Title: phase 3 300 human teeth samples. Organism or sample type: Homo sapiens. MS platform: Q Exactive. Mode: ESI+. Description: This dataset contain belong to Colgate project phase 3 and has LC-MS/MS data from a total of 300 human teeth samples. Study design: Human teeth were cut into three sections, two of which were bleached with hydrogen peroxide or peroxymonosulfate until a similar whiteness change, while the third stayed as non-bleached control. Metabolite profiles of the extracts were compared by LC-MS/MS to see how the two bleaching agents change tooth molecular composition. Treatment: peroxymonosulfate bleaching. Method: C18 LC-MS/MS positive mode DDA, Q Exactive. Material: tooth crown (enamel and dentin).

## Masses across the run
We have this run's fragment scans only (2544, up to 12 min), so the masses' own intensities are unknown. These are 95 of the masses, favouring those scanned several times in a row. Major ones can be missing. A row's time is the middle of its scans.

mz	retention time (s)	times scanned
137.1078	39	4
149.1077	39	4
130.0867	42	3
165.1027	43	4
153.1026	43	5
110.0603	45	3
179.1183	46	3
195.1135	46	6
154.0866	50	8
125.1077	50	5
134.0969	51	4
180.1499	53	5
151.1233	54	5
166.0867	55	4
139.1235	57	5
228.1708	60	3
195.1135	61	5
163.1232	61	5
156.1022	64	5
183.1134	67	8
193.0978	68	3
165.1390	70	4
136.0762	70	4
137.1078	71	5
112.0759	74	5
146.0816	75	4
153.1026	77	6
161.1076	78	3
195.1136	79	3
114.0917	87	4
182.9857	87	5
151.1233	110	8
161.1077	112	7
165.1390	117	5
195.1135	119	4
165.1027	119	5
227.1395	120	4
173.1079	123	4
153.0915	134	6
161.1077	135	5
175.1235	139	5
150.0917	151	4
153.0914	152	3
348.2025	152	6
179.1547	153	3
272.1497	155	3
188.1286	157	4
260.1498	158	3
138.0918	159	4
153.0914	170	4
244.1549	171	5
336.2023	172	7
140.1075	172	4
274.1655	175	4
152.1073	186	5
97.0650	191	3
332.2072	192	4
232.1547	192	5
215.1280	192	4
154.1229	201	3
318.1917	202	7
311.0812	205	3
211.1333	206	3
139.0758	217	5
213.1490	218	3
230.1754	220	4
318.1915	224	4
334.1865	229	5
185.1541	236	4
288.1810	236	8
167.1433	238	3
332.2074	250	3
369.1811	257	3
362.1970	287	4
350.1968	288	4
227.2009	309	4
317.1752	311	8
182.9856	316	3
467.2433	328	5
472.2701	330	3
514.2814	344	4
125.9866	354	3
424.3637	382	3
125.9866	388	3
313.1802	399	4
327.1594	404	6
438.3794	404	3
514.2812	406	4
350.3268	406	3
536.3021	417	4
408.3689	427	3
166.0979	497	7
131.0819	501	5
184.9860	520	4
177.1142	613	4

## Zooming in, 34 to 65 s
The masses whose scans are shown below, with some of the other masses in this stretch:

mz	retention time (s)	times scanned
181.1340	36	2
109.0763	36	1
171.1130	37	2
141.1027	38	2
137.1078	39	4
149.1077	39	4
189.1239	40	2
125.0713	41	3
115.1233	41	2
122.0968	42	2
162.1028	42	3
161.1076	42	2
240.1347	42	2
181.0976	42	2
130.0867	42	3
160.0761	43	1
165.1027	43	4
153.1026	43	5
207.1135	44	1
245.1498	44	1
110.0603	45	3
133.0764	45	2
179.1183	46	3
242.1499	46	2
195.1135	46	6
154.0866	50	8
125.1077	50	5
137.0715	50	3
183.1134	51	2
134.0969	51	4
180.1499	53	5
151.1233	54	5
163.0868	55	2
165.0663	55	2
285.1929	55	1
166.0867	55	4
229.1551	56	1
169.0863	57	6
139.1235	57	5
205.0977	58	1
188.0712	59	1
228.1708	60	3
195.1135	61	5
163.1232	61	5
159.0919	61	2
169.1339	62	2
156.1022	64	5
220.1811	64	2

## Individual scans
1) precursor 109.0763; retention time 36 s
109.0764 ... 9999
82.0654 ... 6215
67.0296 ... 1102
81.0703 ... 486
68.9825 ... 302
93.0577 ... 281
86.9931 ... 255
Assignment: Ion formula C6H9N2+; adduct and structure open. Estimated probability 1.00.
Peaks: 109.0764 = C6H9N2+ (precursor); 82.0654 = C5H8N+ loss of HCN; 67.0296 = C3H3N2+ loss of C3H6

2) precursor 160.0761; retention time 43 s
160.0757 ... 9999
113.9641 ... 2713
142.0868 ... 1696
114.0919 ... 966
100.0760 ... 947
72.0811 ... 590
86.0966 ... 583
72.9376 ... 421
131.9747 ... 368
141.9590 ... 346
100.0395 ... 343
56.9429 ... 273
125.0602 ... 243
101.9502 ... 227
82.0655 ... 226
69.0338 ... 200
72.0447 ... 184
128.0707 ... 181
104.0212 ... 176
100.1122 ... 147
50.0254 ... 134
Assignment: Tentative composition C10H10NO+. Another ion of the same compound would help confirm this.

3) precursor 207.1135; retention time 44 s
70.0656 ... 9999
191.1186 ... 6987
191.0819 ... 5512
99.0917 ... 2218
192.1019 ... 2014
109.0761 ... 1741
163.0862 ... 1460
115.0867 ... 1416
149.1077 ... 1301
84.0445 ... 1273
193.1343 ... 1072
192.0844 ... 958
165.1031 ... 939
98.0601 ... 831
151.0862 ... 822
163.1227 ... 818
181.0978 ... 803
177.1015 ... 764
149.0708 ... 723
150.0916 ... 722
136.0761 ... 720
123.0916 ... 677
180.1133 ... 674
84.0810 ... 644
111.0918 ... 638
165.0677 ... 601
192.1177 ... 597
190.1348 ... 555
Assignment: Tentative composition C11H15N2O2+. Estimated probability 0.57.
Peaks: 191.0819 = C10H11N2O2+ loss of CH4; 181.0978 = C9H13N2O2+ loss of C2H2; 165.1031 = C9H13N2O+ loss of C2H2O; 163.1227 = C10H15N2+ loss of CO2; 163.0862 = C9H11N2O+ loss of C2H4O; 151.0862 = C8H11N2O+ loss of C3H4O; 150.0916 = C9H12NO+ loss of C2H3NO; 149.1077 = C9H13N2+ loss of C2H2O2; 149.0708 = C8H9N2O+ loss of C3H6O; 136.0761 = C8H10NO+ loss of C3H5NO; 115.0867 = C5H11N2O+ loss of C6H4O; 111.0918 = C6H11N2+ loss of C5H4O2; 109.0761 = C6H9N2+ loss of C5H6O2; 99.0917 = C5H11N2+; 98.0601 = C5H8NO+; 84.0810 = C5H10N+; 84.0445 = C4H6NO+; 70.0656 = C4H8N+

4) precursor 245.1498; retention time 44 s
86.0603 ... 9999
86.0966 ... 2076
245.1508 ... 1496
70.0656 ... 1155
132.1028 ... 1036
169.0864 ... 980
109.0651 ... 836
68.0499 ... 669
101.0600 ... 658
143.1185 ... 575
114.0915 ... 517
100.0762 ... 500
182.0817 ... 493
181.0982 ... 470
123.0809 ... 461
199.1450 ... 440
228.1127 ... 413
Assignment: C11H21N2O4+; most likely C11H20N2O4 as [M+H]+. No structure assigned. Estimated probability 0.95. Class: Carboxylic acids and derivatives.
Peaks: 245.1508 = C11H21N2O4+ (precursor); 199.1450 = C10H19N2O2+ loss of CH2O2; 182.0817 = C9H12NO3+; 181.0982 = C9H13N2O2+; 169.0864 = C9H13O3+ loss of C2H8N2O; 143.1185 = C7H15N2O+; 132.1028 = C6H14NO2+; 114.0915 = C6H12NO+; 109.0651 = C7H9O+; 101.0600 = C5H9O2+; 100.0762 = C5H10NO+; 86.0966 = C5H12N+; 86.0603 = C4H8NO+; 70.0656 = C4H8N+; 68.0499 = C4H6N+

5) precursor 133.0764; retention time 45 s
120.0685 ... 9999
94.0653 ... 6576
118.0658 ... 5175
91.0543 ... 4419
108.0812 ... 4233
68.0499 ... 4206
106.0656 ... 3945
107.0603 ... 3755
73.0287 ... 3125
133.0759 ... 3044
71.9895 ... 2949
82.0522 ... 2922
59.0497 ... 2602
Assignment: Tentative composition C8H9N2+. Estimated probability 0.79.
Peaks: 133.0759 = C8H9N2+ (precursor); 120.0685 = C7H8N2+•; 107.0603 = C6H7N2+ loss of C2H2; 106.0656 = C7H8N+ loss of HCN; 94.0653 = C6H8N+ loss of C2HN; 91.0543 = C7H7+ loss of CH2N2; 68.0499 = C4H6N+ loss of C4H3N

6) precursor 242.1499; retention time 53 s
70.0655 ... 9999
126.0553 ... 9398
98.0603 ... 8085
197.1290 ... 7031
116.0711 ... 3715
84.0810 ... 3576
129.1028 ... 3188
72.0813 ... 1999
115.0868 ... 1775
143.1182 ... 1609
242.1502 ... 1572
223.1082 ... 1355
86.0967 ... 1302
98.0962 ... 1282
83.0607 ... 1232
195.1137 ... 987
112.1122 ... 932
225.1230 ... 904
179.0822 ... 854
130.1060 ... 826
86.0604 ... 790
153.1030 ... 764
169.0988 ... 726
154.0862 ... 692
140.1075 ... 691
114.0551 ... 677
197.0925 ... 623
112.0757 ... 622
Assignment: Ion formula C11H20N3O3+; adduct and structure open. Estimated probability 1.00. Class: Carboxylic acids and derivatives.
Peaks: 242.1502 = C11H20N3O3+ (precursor); 225.1230 = C11H17N2O3+ loss of NH3; 197.1290 = C10H17N2O2+ loss of CH3NO; 197.0925 = C9H13N2O3+ loss of C2H7N; 195.1137 = C10H15N2O2+ loss of CH5NO; 179.0822 = C9H11N2O2+; 154.0862 = C8H12NO2+ loss of C3H8N2O; 153.1030 = C8H13N2O+ loss of C3H7NO2; 143.1182 = C7H15N2O+ loss of C4H5NO2; 140.1075 = C8H14NO+; 129.1028 = C6H13N2O+; 126.0553 = C6H8NO2+; 116.0711 = C5H10NO2+; 115.0868 = C5H11N2O+; 114.0551 = C5H8NO2+; 112.1122 = C7H14N+; 112.0757 = C6H10NO+; 98.0962 = C6H12N+; 98.0603 = C5H8NO+; 86.0967 = C5H12N+; 86.0604 = C4H8NO+; 84.0810 = C5H10N+; 83.0607 = C4H7N2+; 72.0813 = C4H10N+; 70.0655 = C4H8N+

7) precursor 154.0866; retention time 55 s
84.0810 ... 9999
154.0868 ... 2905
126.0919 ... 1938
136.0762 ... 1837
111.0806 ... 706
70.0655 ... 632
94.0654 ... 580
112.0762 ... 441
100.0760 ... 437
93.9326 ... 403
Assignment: Ion formula C8H12NO2+; adduct and structure open. Estimated probability 1.00.
Peaks: 154.0868 = C8H12NO2+ (precursor); 136.0762 = C8H10NO+ loss of H2O; 126.0919 = C7H12NO+ loss of CO; 112.0762 = C6H10NO+ loss of C2H2O; 111.0806 = C7H11O+ loss of HNCO; 100.0760 = C5H10NO+ loss of C3H2O; 94.0654 = C6H8N+ loss of C2H4O2; 84.0810 = C5H10N+ loss of C3H2O2; 70.0655 = C4H8N+ loss of C4H4O2

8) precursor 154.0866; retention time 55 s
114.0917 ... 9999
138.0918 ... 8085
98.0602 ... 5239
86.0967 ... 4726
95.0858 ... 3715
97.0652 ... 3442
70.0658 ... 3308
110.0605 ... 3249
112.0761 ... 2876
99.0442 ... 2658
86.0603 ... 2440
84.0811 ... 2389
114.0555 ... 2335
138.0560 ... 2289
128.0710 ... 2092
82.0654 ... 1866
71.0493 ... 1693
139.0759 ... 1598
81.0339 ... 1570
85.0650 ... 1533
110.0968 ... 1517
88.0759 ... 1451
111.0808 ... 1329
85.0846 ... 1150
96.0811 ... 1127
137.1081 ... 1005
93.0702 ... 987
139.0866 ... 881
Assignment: Ion formula C8H12NO2+; adduct and structure open. Estimated probability 0.92.
Peaks: 138.0560 = C7H8NO2+ loss of CH4; 128.0710 = C6H10NO2+ loss of C2H2; 114.0555 = C5H8NO2+ loss of C3H4; 112.0761 = C6H10NO+ loss of C2H2O; 111.0808 = C7H11O+ loss of HNCO; 110.0968 = C7H12N+ loss of CO2; 110.0605 = C6H8NO+ loss of C2H4O; 99.0442 = C5H7O2+ loss of C3H5N; 98.0602 = C5H8NO+ loss of C3H4O; 97.0652 = C6H9O+ loss of C2H3NO; 96.0811 = C6H10N+ loss of C2H2O2; 95.0858 = C7H11+ loss of CHNO2; 93.0702 = C7H9+ loss of CH3NO2; 88.0759 = C4H10NO+ loss of C4H2O; 86.0603 = C4H8NO+ loss of C4H4O; 85.0650 = C5H9O+ loss of C3H3NO; 84.0811 = C5H10N+ loss of C3H2O2; 82.0654 = C5H8N+ loss of C3H4O2; 81.0339 = C5H5O+ loss of C3H7NO; 71.0493 = C4H7O+ loss of C4H5NO; 70.0658 = C4H8N+ loss of C4H4O2

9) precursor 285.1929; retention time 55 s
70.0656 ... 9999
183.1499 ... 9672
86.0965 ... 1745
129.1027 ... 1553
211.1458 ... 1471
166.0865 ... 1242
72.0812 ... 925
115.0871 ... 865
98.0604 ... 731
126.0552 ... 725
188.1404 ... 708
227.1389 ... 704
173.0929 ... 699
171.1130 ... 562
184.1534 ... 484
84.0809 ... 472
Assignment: Level 3: C13H24N4O3 | [M+H]+ | Melanostatin or isomer | CC(C)CC(NC(=O)C1CCCN1)C(=O)NCC(N)=O. Belongs to Organic acids and derivatives / Carboxylic acids and derivatives.
Peaks: 188.1404 = C8H18N3O2+ loss of C5H7NO; 183.1499 = C10H19N2O+; 171.1130 = C8H15N2O2+; 86.0965 = C5H12N+; 70.0656 = C4H8N+

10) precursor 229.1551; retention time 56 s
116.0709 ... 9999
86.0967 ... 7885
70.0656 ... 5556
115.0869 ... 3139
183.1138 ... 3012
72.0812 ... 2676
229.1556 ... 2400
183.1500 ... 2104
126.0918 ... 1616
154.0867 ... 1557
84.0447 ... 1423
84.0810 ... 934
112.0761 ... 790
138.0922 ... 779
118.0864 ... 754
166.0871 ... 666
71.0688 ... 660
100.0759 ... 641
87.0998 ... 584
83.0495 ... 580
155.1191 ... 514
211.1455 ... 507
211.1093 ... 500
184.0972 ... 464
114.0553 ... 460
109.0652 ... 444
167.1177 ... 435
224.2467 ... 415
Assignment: C11H21N2O3+; most likely C11H20N2O3 as [M+H]+. No structure assigned. Estimated probability 0.92. Class: Carboxylic acids and derivatives.
Chance of each structure for C11H20N2O3 [M+H]+: Leucylproline, CC(C)CC(N)C(=O)N1CCCC1C(=O)O (15%); not listed (85%)
Peaks: 229.1556 = C11H21N2O3+ (precursor); 211.1455 = C11H19N2O2+ loss of H2O; 184.0972 = C9H14NO3+ loss of C2H7N; 183.1500 = C10H19N2O+ loss of CH2O2; 183.1138 = C9H15N2O2+ loss of C2H6O; 167.1177 = C9H15N2O+ loss of C2H6O2; 166.0871 = C9H12NO2+; 155.1191 = C8H15N2O+ loss of C3H6O2; 154.0867 = C8H12NO2+ loss of C3H9NO; 138.0922 = C8H12NO+ loss of C3H9NO2; 126.0918 = C7H12NO+; 118.0864 = C5H12NO2+; 116.0709 = C5H10NO2+; 115.0869 = C5H11N2O+; 114.0553 = C5H8NO2+; 112.0761 = C6H10NO+; 109.0652 = C7H9O+; 100.0759 = C5H10NO+; 86.0967 = C5H12N+; 84.0810 = C5H10N+; 84.0447 = C4H6NO+; 83.0495 = C5H7O+; 72.0812 = C4H10N+; 70.0656 = C4H8N+

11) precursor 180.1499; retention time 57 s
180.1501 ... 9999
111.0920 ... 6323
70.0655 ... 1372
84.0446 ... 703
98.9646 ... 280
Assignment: Ion formula C10H18N3+; adduct and structure open. Estimated probability 0.99.
Peaks: 180.1501 = C10H18N3+ (precursor); 111.0920 = C6H11N2+ loss of C4H7N; 70.0655 = C4H8N+

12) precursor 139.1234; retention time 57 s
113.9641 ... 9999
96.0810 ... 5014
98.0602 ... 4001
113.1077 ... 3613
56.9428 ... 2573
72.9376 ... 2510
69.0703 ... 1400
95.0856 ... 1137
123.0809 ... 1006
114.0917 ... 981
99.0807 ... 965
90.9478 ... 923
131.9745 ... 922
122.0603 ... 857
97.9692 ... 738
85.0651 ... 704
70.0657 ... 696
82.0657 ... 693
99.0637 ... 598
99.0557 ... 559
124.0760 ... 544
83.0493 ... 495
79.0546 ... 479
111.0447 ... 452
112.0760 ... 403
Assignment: Tentative composition C8H15N2+. This scan alone may not settle the call. Some main peaks are unassigned, so the spectrum may be mixed.

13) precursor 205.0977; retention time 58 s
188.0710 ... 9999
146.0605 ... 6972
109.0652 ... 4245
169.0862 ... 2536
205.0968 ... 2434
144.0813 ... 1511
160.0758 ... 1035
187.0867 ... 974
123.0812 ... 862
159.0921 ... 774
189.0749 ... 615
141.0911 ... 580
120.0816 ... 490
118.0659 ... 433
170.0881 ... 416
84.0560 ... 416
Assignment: [M+H]+ of C11H12N2O2; a weak lead is Tryptophan, NC(Cc1c[nH]c2ccccc12)C(=O)O or something close to it. Estimated probability 0.50. Class: Indoles and derivatives.
Chance of each structure for C11H12N2O2 [M+H]+: Tryptophan, NC(Cc1c[nH]c2ccccc12)C(=O)O (41%); not listed (59%)
Peaks: 205.0968 = C11H13N2O2+ (precursor); 188.0710 = C11H10NO2+ loss of NH3; 187.0867 = C11H11N2O+ loss of H2O; 160.0758 = C10H10NO+ loss of CH3NO; 159.0921 = C10H11N2+ loss of CH2O2; 146.0605 = C9H8NO+ loss of C2H5NO; 144.0813 = C10H10N+ loss of CH3NO2; 120.0816 = C8H10N+ loss of C3H3NO2; 118.0659 = C8H8N+ loss of C3H5NO2; 109.0652 = C7H9O+ loss of C4H4N2O

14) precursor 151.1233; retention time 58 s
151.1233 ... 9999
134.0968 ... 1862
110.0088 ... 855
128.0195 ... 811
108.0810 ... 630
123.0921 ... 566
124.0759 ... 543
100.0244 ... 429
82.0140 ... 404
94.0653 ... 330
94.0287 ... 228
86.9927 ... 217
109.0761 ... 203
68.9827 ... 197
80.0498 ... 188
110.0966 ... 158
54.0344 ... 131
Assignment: Ion formula C9H15N2+; adduct and structure open. Estimated probability 0.97.
Peaks: 151.1233 = C9H15N2+ (precursor); 134.0968 = C9H12N+ loss of NH3; 110.0966 = C7H12N+ loss of C2H3N; 109.0761 = C6H9N2+ loss of C3H6; 108.0810 = C7H10N+ loss of C2H5N; 94.0653 = C6H8N+ loss of C3H7N; 80.0498 = C5H6N+ loss of C4H9N; 54.0344 = C3H4N+ loss of C6H11N

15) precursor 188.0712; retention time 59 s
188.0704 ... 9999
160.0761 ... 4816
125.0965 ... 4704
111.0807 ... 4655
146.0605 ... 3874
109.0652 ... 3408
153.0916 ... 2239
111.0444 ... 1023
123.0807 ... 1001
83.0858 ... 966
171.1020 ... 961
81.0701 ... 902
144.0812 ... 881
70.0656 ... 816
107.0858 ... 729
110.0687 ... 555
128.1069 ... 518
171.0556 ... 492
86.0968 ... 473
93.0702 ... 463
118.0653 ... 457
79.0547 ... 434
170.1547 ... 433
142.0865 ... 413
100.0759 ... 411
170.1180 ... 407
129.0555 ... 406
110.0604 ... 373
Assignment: Elutes with scan 13, and together they fit one molecule, C11H12N2O2, as [M+H]+ there and [M+H-NH3]+ here. So this ion is probably C11H10NO2+.

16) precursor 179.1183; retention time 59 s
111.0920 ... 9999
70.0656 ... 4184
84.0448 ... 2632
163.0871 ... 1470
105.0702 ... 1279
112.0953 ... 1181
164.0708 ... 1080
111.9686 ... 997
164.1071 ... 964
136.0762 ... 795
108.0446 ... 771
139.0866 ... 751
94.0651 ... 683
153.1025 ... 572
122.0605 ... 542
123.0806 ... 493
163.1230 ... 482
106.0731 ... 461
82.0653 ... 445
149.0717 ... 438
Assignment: Ion formula C10H15N2O+; adduct and structure open. Estimated probability 0.94.
Peaks: 163.0871 = C9H11N2O+ loss of CH4; 153.1025 = C8H13N2O+ loss of C2H2; 149.0717 = C8H9N2O+ loss of C2H6; 139.0866 = C7H11N2O+ loss of C3H4; 136.0762 = C8H10NO+ loss of C2H5N; 122.0605 = C7H8NO+ loss of C3H7N; 111.0920 = C6H11N2+ loss of C4H4O; 108.0446 = C6H6NO+ loss of C4H9N; 105.0702 = C8H9+ loss of C2H6N2O; 94.0651 = C6H8N+ loss of C4H7NO; 84.0448 = C4H6NO+ loss of C6H9N; 82.0653 = C5H8N+ loss of C5H7NO; 70.0656 = C4H8N+

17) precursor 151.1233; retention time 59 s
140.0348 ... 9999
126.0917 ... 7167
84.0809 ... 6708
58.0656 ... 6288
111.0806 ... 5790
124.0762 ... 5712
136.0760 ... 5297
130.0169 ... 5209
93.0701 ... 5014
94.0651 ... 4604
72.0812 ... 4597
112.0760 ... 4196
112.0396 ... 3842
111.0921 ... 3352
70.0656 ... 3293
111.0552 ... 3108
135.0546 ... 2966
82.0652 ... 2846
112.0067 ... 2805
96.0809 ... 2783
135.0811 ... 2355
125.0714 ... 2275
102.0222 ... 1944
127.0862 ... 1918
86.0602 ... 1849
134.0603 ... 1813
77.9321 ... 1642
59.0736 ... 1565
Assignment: Tentative composition C9H15N2+. Some main peaks are unassigned, so the spectrum may be mixed.

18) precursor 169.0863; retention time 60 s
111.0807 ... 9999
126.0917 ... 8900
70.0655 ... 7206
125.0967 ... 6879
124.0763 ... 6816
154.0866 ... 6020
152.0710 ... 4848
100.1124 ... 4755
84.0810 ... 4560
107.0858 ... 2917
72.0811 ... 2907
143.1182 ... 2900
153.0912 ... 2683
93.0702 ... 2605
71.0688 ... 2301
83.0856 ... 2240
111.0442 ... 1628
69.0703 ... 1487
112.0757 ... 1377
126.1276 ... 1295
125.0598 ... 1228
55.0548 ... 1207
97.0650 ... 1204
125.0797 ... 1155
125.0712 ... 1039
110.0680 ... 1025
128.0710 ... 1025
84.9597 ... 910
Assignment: Neutral losses: CO2 to 125.0967, C3H2O3 to 83.0856. Fragments with one fitting formula: 128.0710 C6H10NO2+, 125.0967 C8H13O+, 125.0712 C6H9N2O+, 125.0598 C7H9O2+, 124.0763 C7H10NO+, 112.0757 C6H10NO+, 111.0807 C7H11O+, 111.0442 C6H7O2+, 107.0858 C8H11+, 97.0650 C6H9O+, 93.0702 C7H9+, 83.0856 C6H11+, 69.0703 C5H9+, 55.0548 C4H7+. No formula scored well. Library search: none.

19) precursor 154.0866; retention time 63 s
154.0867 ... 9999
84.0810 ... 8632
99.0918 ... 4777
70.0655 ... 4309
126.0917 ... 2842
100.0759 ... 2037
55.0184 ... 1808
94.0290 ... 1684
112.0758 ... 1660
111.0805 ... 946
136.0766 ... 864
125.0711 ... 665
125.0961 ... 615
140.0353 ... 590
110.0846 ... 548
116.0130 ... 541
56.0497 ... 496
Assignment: Ion formula C8H12NO2+; adduct and structure open. Estimated probability 0.99.
Peaks: 154.0867 = C8H12NO2+ (precursor); 136.0766 = C8H10NO+ loss of H2O; 126.0917 = C7H12NO+ loss of CO; 112.0758 = C6H10NO+ loss of C2H2O; 111.0805 = C7H11O+ loss of HNCO; 100.0759 = C5H10NO+ loss of C3H2O; 94.0290 = C5H4NO+ loss of C3H8O; 84.0810 = C5H10N+ loss of C3H2O2; 70.0655 = C4H8N+ loss of C4H4O2; 56.0497 = C3H6N+ loss of C5H6O2; 55.0184 = C3H3O+ loss of C5H9NO

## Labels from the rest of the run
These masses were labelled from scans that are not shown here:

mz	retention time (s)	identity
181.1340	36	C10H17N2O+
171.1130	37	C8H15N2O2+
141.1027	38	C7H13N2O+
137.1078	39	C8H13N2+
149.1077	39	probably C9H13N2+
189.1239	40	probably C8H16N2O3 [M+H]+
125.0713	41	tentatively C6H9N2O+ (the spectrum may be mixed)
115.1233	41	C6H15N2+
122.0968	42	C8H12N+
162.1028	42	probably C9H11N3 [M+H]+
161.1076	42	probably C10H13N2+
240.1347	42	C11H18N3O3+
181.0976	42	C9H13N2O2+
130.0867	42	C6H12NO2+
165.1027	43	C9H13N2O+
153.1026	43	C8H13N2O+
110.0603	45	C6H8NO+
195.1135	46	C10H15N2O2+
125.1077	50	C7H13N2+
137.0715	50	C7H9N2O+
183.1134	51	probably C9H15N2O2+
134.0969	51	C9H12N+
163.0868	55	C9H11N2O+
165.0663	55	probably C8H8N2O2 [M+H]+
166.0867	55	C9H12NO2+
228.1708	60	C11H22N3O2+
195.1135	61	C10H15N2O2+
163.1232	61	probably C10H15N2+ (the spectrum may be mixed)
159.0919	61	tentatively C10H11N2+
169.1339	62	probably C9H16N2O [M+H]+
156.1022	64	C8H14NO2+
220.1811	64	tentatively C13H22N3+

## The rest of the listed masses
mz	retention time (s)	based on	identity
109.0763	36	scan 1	C6H9N2+
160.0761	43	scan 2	tentatively C10H10NO+
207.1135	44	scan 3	tentatively C11H15N2O2+
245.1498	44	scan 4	probably C11H20N2O4 [M+H]+
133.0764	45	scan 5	tentatively C8H9N2+
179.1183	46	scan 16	C10H15N2O+
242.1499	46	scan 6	C11H20N3O3+
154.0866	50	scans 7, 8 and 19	C8H12NO2+
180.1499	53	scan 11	C10H18N3+
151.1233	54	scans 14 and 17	C9H15N2+
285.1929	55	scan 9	tentatively Melanostatin or an isomer, C13H24N4O3 [M+H]+
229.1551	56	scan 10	probably C11H20N2O3 [M+H]+
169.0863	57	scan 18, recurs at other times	not assigned (perhaps background, or a peak's tail)
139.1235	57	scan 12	tentatively C8H15N2+ (the spectrum may be mixed)
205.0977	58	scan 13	tentatively Tryptophan or an isomer, C11H12N2O2 [M+H]+
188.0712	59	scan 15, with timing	probably [M+H-NH3]+ of the molecule that gives 205.0977 (tentatively Tryptophan or an isomer)

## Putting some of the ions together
- At 58 s, 2 masses probably come from one molecule, tentatively Tryptophan or an isomer (C11H12N2O2): 205.0977 [M+H]+ and 188.0712 [M+H-NH3]+.